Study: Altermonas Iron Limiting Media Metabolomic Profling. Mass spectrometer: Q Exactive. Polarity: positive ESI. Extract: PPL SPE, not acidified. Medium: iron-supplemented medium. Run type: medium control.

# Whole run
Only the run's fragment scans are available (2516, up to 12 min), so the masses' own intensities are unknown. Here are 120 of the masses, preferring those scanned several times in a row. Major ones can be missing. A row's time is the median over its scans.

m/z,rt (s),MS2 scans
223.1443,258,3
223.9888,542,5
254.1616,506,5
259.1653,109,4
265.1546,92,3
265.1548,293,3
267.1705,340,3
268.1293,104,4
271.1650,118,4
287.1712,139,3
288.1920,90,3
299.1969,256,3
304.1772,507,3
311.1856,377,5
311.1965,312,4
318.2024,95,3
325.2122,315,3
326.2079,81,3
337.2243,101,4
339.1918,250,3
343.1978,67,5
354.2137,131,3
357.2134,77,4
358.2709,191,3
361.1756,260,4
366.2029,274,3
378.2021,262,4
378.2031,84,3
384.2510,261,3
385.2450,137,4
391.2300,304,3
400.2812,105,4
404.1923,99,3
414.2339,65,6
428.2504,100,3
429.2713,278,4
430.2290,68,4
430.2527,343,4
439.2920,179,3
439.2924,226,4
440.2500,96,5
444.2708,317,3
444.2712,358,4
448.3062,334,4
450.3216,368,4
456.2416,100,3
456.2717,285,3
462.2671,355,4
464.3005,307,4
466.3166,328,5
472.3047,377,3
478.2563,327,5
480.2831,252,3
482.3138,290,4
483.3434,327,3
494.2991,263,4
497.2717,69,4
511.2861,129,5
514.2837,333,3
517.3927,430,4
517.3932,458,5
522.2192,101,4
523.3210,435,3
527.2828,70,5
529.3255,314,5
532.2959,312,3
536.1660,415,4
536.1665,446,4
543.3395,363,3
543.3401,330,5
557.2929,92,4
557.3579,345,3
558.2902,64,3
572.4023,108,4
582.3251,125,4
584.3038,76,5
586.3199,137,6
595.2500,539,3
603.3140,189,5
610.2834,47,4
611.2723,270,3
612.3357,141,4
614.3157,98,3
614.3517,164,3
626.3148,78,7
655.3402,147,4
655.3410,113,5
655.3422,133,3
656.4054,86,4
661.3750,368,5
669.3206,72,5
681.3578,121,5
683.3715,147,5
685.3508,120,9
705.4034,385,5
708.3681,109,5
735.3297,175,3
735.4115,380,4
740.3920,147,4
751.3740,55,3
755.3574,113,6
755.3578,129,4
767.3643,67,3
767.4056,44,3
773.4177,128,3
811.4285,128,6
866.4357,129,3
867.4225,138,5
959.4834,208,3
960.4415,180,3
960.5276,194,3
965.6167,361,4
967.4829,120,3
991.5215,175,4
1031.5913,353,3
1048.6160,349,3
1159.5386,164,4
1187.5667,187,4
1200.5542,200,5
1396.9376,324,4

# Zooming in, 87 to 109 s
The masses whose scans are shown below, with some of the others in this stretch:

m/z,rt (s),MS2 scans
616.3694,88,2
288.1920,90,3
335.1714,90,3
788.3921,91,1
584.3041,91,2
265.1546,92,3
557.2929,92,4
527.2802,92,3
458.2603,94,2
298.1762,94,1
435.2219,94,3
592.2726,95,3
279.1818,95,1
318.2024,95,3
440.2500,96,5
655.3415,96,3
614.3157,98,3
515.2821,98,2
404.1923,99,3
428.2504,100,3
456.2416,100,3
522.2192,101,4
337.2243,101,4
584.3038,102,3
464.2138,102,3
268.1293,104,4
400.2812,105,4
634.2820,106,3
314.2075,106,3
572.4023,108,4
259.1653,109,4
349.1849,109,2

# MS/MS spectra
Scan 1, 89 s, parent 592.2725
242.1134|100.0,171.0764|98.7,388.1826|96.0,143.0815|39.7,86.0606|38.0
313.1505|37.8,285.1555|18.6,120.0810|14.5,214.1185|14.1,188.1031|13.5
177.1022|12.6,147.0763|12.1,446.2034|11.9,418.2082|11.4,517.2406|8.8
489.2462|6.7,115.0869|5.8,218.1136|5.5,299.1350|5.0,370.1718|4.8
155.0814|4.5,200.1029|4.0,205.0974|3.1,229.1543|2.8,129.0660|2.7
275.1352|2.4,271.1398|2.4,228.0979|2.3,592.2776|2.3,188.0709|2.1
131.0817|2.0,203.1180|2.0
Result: C26H38N7O9+; most likely C26H37N7O9 as [M+H]+. No structure assigned. (p = 0.82).
Candidates for C26H37N7O9 [M+H]+, with the chance of each:
CC(NC(=O)CNC(=O)C1CC(O)CN1C(=O)C(Cc1ccccc1)NC(=O)CN)C(=O)NC(C)C(=O)NCC(=O)O (in silico) (15%)
none of these (85%)
Assigned peaks:
592.2776 = precursor
517.2406 = C24H33N6O7+ (C2H5NO2 lost)
489.2462 = C23H33N6O6+ (C3H5NO3 lost)
446.2034 = C21H28N5O6+ (C5H10N2O3 lost)
388.1826 = C15H26N5O7+
370.1718 = C15H24N5O6+
242.1134 = C10H16N3O4+
218.1136 = C8H16N3O4+
214.1185 = C9H16N3O3+
200.1029 = C8H14N3O3+
188.1031 = C7H14N3O3+
177.1022 = C10H13N2O+
171.0764 = C7H11N2O3+
155.0814 = C7H11N2O2+
147.0763 = C5H11N2O3+
143.0815 = C6H11N2O2+
120.0810 = C8H10N+
115.0869 = C5H11N2O+
86.0606 = C4H8NO+

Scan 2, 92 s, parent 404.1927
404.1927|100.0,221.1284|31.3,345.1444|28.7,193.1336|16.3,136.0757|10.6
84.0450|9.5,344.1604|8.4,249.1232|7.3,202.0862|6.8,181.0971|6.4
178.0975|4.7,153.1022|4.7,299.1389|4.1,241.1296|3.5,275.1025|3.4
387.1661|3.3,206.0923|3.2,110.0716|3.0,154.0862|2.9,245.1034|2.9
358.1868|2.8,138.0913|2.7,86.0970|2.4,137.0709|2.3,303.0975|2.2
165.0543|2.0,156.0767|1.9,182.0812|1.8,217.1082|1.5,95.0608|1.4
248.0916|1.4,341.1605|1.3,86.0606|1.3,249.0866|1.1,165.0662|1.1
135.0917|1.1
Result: C19H26N5O5+; most likely C19H25N5O5 as [M+H]+. No structure assigned. (p = 0.84).
Assigned peaks:
404.1927 = precursor
387.1661 = C19H23N4O5+ (NH3 lost)
358.1868 = C18H24N5O3+ (CH2O2 lost)
345.1444 = C18H21N2O5+ (CH5N3 lost)
344.1604 = C18H22N3O4+ (CH4N2O lost)
341.1605 = C18H21N4O3+ (CH5NO2 lost)
303.0975 = C15H15N2O5+ (C4H11N3 lost)
299.1389 = C17H19N2O3+ (C2H7N3O2 lost)
275.1025 = C14H15N2O4+ (C5H11N3O lost)
249.1232 = C13H17N2O3+ (C6H9N3O2 lost)
248.0916 = C13H14NO4+ (C6H12N4O lost)
245.1034 = C12H13N4O2+ (C7H13NO3 lost)
241.1296 = C10H17N4O3+ (C9H9NO2 lost)
221.1284 = C12H17N2O2+ (C7H9N3O3 lost)
206.0923 = C10H12N3O2+ (C9H14N2O3 lost)
202.0862 = C12H12NO2+
193.1336 = C11H17N2O+
182.0812 = C9H12NO3+
181.0971 = C9H13N2O2+
178.0975 = C9H12N3O+
165.0543 = C9H9O3+
156.0767 = C6H10N3O2+
154.0862 = C8H12NO2+
153.1022 = C8H13N2O+
138.0913 = C8H12NO+
137.0709 = C7H9N2O+
136.0757 = C8H10NO+
110.0716 = C5H8N3+
95.0608 = C5H7N2+
86.0970 = C5H12N+
86.0606 = C4H8NO+
84.0450 = C4H6NO+

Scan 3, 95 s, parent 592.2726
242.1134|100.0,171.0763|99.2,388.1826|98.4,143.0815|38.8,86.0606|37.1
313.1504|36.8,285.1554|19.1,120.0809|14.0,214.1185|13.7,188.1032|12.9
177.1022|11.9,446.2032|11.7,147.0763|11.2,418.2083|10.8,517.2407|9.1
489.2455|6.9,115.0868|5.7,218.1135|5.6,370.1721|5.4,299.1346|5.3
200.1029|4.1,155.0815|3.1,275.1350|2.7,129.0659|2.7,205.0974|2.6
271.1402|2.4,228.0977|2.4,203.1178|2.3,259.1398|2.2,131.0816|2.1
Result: C26H38N7O9+; most likely C26H37N7O9 as [M+H]+. No structure assigned. (p = 0.82).
Candidates for C26H37N7O9 [M+H]+, with the chance of each:
CC(NC(=O)CNC(=O)C1CC(O)CN1C(=O)C(Cc1ccccc1)NC(=O)CN)C(=O)NC(C)C(=O)NCC(=O)O (in silico) (15%)
none of these (85%)
Assigned peaks:
517.2407 = C24H33N6O7+ (C2H5NO2 lost)
489.2455 = C23H33N6O6+ (C3H5NO3 lost)
446.2032 = C21H28N5O6+ (C5H10N2O3 lost)
388.1826 = C15H26N5O7+
370.1721 = C15H24N5O6+
242.1134 = C10H16N3O4+
218.1135 = C8H16N3O4+
214.1185 = C9H16N3O3+
200.1029 = C8H14N3O3+
188.1032 = C7H14N3O3+
177.1022 = C10H13N2O+
171.0763 = C7H11N2O3+
147.0763 = C5H11N2O3+
143.0815 = C6H11N2O2+
120.0809 = C8H10N+
115.0868 = C5H11N2O+
86.0606 = C4H8NO+

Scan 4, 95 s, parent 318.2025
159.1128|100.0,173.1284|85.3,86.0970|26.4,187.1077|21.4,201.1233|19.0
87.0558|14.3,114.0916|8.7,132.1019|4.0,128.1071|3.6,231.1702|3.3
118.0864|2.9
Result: C14H28N3O5+; most likely C14H27N3O5 as [M+H]+. No structure assigned. (p = 0.97). Class: Carboxylic acids and derivatives.
Candidates for C14H27N3O5 [M+H]+, with the chance of each:
Ser-Val-Leu, CC(C)CC(NC(=O)C(NC(=O)C(N)CO)C(C)C)C(=O)O (25%)
Ser-Val-Ile, CCC(C)C(NC(=O)C(NC(=O)C(N)CO)C(C)C)C(=O)O (12%)
none of these (63%)
Assigned peaks:
201.1233 = C9H17N2O3+ (C5H11NO2 lost)
187.1077 = C8H15N2O3+ (C6H13NO2 lost)
173.1284 = C8H17N2O2+ (C6H11NO3 lost)
159.1128 = C7H15N2O2+ (C7H13NO3 lost)
114.0916 = C6H12NO+
87.0558 = C3H7N2O+
86.0970 = C5H12N+

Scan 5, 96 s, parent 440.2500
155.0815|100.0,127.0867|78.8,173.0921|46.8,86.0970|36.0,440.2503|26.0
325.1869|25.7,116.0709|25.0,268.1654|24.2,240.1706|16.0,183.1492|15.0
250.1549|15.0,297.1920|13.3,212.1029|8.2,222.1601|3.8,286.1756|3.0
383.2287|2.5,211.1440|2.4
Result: Tentatively CC(C)CC(NC(=O)C1CCCN1C(=O)CN)C(=O)NCC(=O)N1CCCC1C(=O)O or a related isomer (C20H33N5O6, [M+H]+). (p = 0.56). Class: Polypeptides.
Assigned peaks:
440.2503 = precursor
325.1869 = C15H25N4O4+ (C5H9NO2 lost)
297.1920 = C14H25N4O3+ (C6H9NO3 lost)
268.1654 = C13H22N3O3+ (C7H12N2O3 lost)
250.1549 = C13H20N3O2+ (C7H14N2O4 lost)
240.1706 = C12H22N3O2+
212.1029 = C9H14N3O3+
183.1492 = C10H19N2O+
173.0921 = C7H13N2O3+
155.0815 = C7H11N2O2+
127.0867 = C6H11N2O+
116.0709 = C5H10NO2+
86.0970 = C5H12N+

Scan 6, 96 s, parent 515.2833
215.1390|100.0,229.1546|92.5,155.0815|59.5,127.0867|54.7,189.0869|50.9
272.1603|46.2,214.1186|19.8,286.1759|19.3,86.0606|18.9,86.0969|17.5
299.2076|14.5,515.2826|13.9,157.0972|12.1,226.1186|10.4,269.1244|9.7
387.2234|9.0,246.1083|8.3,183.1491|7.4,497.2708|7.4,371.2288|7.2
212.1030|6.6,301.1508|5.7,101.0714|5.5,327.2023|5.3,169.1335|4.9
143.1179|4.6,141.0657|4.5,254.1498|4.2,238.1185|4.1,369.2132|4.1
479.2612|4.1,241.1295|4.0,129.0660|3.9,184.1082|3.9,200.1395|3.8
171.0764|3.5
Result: Small ions: 157.0972 C7H13N2O2+, 155.0815 C7H11N2O2+, 127.0867 C6H11N2O+, 101.0714 C4H9N2O+, 86.0969 C5H12N+, 86.0606 C4H8NO+. Often a marker: 86.0969 (leucine or isoleucine immonium); isomers are possible. Candidate ion formulas, none certain: C22H39N6O8+ 0.12. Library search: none.

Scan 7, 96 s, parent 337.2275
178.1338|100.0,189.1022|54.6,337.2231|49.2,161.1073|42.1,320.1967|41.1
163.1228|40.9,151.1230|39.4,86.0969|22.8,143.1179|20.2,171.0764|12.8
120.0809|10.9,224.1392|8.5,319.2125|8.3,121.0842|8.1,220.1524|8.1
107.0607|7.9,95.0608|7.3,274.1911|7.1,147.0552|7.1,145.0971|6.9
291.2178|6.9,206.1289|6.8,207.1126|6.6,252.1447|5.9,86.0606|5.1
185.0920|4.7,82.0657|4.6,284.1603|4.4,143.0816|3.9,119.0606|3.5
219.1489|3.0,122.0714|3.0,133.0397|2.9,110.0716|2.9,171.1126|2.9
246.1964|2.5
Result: Small ions: 163.1228 C10H15N2+, 161.1073 C10H13N2+, 151.1230 C9H15N2+, 145.0971 C6H13N2O2+, 143.1179 C7H15N2O+, 120.0809 C8H10N+, 107.0607 C6H7N2+, 95.0608 C5H7N2+, 86.0969 C5H12N+, 86.0606 C4H8NO+. Often a marker: 86.0969 (leucine or isoleucine immonium); isomers are possible. No confident formula. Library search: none.

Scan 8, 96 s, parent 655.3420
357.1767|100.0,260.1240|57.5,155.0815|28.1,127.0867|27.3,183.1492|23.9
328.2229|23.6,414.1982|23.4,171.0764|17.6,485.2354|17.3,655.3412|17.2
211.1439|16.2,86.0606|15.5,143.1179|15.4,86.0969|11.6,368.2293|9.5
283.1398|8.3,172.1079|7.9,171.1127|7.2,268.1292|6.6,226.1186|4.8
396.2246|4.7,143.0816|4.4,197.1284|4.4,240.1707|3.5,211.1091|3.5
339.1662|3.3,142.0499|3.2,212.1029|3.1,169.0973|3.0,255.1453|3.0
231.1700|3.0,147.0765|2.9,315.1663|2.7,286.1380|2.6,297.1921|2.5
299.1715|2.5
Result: Ion formula probably C28H47N8O10+. (p = 0.58).
Assigned peaks:
655.3412 = precursor
485.2354 = C20H33N6O8+ (C8H14N2O2 lost)
414.1982 = C17H28N5O7+
328.2229 = C16H30N3O4+
268.1292 = C12H18N3O4+
260.1240 = C10H18N3O5+
226.1186 = C10H16N3O3+
211.1439 = C11H19N2O2+
197.1284 = C10H17N2O2+
183.1492 = C10H19N2O+
172.1079 = C7H14N3O2+
171.1127 = C8H15N2O2+
171.0764 = C7H11N2O3+
155.0815 = C7H11N2O2+
143.1179 = C7H15N2O+
143.0816 = C6H11N2O2+
127.0867 = C6H11N2O+
86.0969 = C5H12N+
86.0606 = C4H8NO+

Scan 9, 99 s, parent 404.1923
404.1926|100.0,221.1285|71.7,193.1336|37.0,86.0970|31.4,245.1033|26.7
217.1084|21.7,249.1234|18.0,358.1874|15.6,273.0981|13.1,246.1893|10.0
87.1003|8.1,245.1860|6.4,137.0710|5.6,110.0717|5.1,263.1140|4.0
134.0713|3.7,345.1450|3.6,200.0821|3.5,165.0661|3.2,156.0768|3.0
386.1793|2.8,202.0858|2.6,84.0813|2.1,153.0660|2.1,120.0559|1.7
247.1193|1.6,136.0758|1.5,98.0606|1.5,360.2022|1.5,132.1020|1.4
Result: C19H26N5O5+; most likely C19H25N5O5 as [M+H]+. No structure assigned. (p = 0.73). Class: Carboxylic acids and derivatives.
Assigned peaks:
404.1926 = precursor
358.1874 = C18H24N5O3+ (CH2O2 lost)
345.1450 = C18H21N2O5+ (CH5N3 lost)
273.0981 = C13H13N4O3+ (C6H13NO2 lost)
263.1140 = C12H15N4O3+ (C7H11NO2 lost)
249.1234 = C13H17N2O3+ (C6H9N3O2 lost)
245.1033 = C12H13N4O2+ (C7H13NO3 lost)
221.1285 = C12H17N2O2+ (C7H9N3O3 lost)
217.1084 = C11H13N4O+ (C8H13NO4 lost)
200.0821 = C11H10N3O+
193.1336 = C11H17N2O+
165.0661 = C8H9N2O2+
156.0768 = C6H10N3O2+
137.0710 = C7H9N2O+
134.0713 = C7H8N3+
110.0717 = C5H8N3+
86.0970 = C5H12N+

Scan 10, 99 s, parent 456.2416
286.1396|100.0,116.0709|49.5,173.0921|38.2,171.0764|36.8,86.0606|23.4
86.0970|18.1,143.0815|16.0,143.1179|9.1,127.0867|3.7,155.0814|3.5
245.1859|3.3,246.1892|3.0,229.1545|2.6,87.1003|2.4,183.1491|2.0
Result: Small ions: 173.0921 C7H13N2O3+, 171.0764 C7H11N2O3+, 143.1179 C7H15N2O+, 143.0815 C6H11N2O2+, 116.0709 C5H10NO2+, 86.0970 C5H12N+, 86.0606 C4H8NO+. Often a marker: 86.0970 (leucine or isoleucine immonium); isomers are possible. No confident formula. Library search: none.

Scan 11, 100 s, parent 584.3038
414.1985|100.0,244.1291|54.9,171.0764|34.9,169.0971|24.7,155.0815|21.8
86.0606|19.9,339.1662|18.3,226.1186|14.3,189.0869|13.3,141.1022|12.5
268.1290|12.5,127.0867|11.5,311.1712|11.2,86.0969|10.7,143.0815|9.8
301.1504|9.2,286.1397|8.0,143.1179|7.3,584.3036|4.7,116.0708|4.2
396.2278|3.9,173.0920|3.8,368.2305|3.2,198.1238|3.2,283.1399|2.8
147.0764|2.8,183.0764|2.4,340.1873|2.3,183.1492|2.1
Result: Ion formula probably C25H42N7O9+. (p = 0.64).
Assigned peaks:
584.3036 = precursor
414.1985 = C17H28N5O7+ (C8H14N2O2 lost)
286.1397 = C12H20N3O5+
268.1290 = C12H18N3O4+
244.1291 = C10H18N3O4+
226.1186 = C10H16N3O3+
189.0869 = C7H13N2O4+
171.0764 = C7H11N2O3+
169.0971 = C8H13N2O2+
155.0815 = C7H11N2O2+
143.1179 = C7H15N2O+
143.0815 = C6H11N2O2+
141.1022 = C7H13N2O+
127.0867 = C6H11N2O+
116.0708 = C5H10NO2+
86.0969 = C5H12N+
86.0606 = C4H8NO+

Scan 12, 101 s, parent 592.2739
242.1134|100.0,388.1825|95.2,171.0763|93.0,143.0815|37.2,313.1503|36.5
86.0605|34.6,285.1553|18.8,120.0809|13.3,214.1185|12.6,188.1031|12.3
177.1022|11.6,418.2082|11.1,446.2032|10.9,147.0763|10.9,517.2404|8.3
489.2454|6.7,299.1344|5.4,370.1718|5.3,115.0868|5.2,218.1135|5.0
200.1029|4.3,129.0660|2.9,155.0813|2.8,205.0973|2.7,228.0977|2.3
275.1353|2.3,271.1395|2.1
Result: C26H38N7O9+; most likely C26H37N7O9 as [M+H]+. No structure assigned. (p = 0.82).
Candidates for C26H37N7O9 [M+H]+, with the chance of each:
CC(NC(=O)CNC(=O)C1CC(O)CN1C(=O)C(Cc1ccccc1)NC(=O)CN)C(=O)NC(C)C(=O)NCC(=O)O (in silico) (15%)
none of these (85%)
Assigned peaks:
517.2404 = C24H33N6O7+ (C2H5NO2 lost)
489.2454 = C23H33N6O6+ (C3H5NO3 lost)
446.2032 = C21H28N5O6+ (C5H10N2O3 lost)
388.1825 = C15H26N5O7+
370.1718 = C15H24N5O6+
242.1134 = C10H16N3O4+
218.1135 = C8H16N3O4+
214.1185 = C9H16N3O3+
200.1029 = C8H14N3O3+
188.1031 = C7H14N3O3+
177.1022 = C10H13N2O+
171.0763 = C7H11N2O3+
147.0763 = C5H11N2O3+
143.0815 = C6H11N2O2+
120.0809 = C8H10N+
115.0868 = C5H11N2O+
86.0605 = C4H8NO+

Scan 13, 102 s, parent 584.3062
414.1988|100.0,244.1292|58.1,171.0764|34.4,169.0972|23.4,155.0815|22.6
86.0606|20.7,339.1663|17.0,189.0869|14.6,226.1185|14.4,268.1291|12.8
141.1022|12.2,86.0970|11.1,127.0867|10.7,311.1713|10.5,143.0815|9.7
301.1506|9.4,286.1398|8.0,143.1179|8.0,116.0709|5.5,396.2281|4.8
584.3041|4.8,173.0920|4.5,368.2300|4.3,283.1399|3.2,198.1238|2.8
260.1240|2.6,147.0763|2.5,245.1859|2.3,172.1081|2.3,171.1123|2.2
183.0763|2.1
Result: Ion formula probably C25H42N7O9+. (p = 0.64).
Assigned peaks:
584.3041 = precursor
414.1988 = C17H28N5O7+ (C8H14N2O2 lost)
396.2281 = C23H30N3O3+
368.2300 = C17H30N5O4+
286.1398 = C12H20N3O5+
268.1291 = C12H18N3O4+
244.1292 = C10H18N3O4+
226.1185 = C10H16N3O3+
189.0869 = C7H13N2O4+
173.0920 = C7H13N2O3+
171.0764 = C7H11N2O3+
169.0972 = C8H13N2O2+
155.0815 = C7H11N2O2+
143.1179 = C7H15N2O+
143.0815 = C6H11N2O2+
141.1022 = C7H13N2O+
127.0867 = C6H11N2O+
116.0709 = C5H10NO2+
86.0970 = C5H12N+
86.0606 = C4H8NO+

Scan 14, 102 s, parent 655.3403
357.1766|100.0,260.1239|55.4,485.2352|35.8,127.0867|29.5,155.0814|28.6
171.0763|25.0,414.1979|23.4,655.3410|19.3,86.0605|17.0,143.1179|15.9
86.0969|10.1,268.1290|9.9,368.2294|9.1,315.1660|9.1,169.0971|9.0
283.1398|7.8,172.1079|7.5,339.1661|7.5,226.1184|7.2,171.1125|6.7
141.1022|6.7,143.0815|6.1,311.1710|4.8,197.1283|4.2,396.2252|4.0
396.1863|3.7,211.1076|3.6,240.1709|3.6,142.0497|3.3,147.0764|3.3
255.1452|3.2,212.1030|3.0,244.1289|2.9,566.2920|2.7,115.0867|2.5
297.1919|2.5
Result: Ion formula probably C28H47N8O10+. (p = 0.58).
Assigned peaks:
655.3410 = precursor
485.2352 = C20H33N6O8+ (C8H14N2O2 lost)
414.1979 = C17H28N5O7+
268.1290 = C12H18N3O4+
260.1239 = C10H18N3O5+
226.1184 = C10H16N3O3+
197.1283 = C10H17N2O2+
172.1079 = C7H14N3O2+
171.1125 = C8H15N2O2+
171.0763 = C7H11N2O3+
169.0971 = C8H13N2O2+
155.0814 = C7H11N2O2+
143.1179 = C7H15N2O+
143.0815 = C6H11N2O2+
141.1022 = C7H13N2O+
127.0867 = C6H11N2O+
86.0969 = C5H12N+
86.0605 = C4H8NO+

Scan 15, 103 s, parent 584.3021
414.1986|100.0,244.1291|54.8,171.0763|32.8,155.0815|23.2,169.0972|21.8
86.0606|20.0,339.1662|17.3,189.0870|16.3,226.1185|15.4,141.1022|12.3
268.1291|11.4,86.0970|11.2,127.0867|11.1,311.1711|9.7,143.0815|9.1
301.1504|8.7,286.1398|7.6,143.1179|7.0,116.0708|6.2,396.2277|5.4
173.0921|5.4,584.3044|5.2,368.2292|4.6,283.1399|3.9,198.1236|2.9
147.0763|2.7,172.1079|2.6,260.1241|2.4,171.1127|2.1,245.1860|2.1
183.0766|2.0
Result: Ion formula probably C25H42N7O9+. (p = 0.64).
Assigned peaks:
584.3044 = precursor
414.1986 = C17H28N5O7+ (C8H14N2O2 lost)
396.2277 = C23H30N3O3+
286.1398 = C12H20N3O5+
268.1291 = C12H18N3O4+
244.1291 = C10H18N3O4+
226.1185 = C10H16N3O3+
189.0870 = C7H13N2O4+
173.0921 = C7H13N2O3+
171.0763 = C7H11N2O3+
169.0972 = C8H13N2O2+
155.0815 = C7H11N2O2+
143.1179 = C7H15N2O+
143.0815 = C6H11N2O2+
141.1022 = C7H13N2O+
127.0867 = C6H11N2O+
116.0708 = C5H10NO2+
86.0970 = C5H12N+
86.0606 = C4H8NO+

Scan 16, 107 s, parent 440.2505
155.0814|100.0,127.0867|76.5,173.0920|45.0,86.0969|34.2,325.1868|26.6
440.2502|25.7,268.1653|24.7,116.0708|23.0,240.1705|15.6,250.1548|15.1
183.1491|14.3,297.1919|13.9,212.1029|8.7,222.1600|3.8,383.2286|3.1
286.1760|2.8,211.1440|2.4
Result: Tentatively CC(C)CC(NC(=O)C1CCCN1C(=O)CN)C(=O)NCC(=O)N1CCCC1C(=O)O or a related isomer (C20H33N5O6, [M+H]+). (p = 0.56). Class: Polypeptides.
Assigned peaks:
440.2502 = precursor
325.1868 = C15H25N4O4+ (C5H9NO2 lost)
297.1919 = C14H25N4O3+ (C6H9NO3 lost)
268.1653 = C13H22N3O3+ (C7H12N2O3 lost)
250.1548 = C13H20N3O2+ (C7H14N2O4 lost)
240.1705 = C12H22N3O2+
212.1029 = C9H14N3O3+
183.1491 = C10H19N2O+
173.0920 = C7H13N2O3+
155.0814 = C7H11N2O2+
127.0867 = C6H11N2O+
116.0708 = C5H10NO2+
86.0969 = C5H12N+

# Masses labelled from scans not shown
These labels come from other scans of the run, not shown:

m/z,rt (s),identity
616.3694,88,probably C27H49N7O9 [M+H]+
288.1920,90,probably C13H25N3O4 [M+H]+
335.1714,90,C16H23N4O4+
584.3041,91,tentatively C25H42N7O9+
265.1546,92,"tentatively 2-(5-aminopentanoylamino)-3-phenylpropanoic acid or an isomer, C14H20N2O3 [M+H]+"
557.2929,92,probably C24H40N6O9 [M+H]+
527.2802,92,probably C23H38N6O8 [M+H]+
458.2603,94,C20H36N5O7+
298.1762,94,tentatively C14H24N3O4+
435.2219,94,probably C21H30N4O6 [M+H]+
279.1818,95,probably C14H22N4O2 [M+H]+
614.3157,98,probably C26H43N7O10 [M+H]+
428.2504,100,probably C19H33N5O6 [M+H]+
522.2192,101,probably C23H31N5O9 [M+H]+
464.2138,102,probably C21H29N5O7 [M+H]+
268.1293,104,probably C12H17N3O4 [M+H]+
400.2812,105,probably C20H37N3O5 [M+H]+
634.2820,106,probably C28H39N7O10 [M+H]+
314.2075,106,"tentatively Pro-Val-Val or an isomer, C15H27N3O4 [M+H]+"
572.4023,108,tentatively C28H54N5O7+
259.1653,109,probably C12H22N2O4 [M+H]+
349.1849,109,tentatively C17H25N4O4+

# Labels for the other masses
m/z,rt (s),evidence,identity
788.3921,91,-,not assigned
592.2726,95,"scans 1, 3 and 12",probably C26H37N7O9 [M+H]+
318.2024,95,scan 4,probably C14H27N3O5 [M+H]+
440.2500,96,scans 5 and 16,"tentatively CC(C)CC(NC(=O)C1CCCN1C(=O)CN)C(=O)NCC(=O)N1CCCC1C(=O)O or an isomer, C20H33N5O6 [M+H]+"
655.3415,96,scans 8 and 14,tentatively C28H47N8O10+
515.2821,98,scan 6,not assigned
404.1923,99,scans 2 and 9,probably C19H25N5O5 [M+H]+
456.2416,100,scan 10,not assigned
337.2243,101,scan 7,not assigned
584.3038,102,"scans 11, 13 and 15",tentatively C25H42N7O9+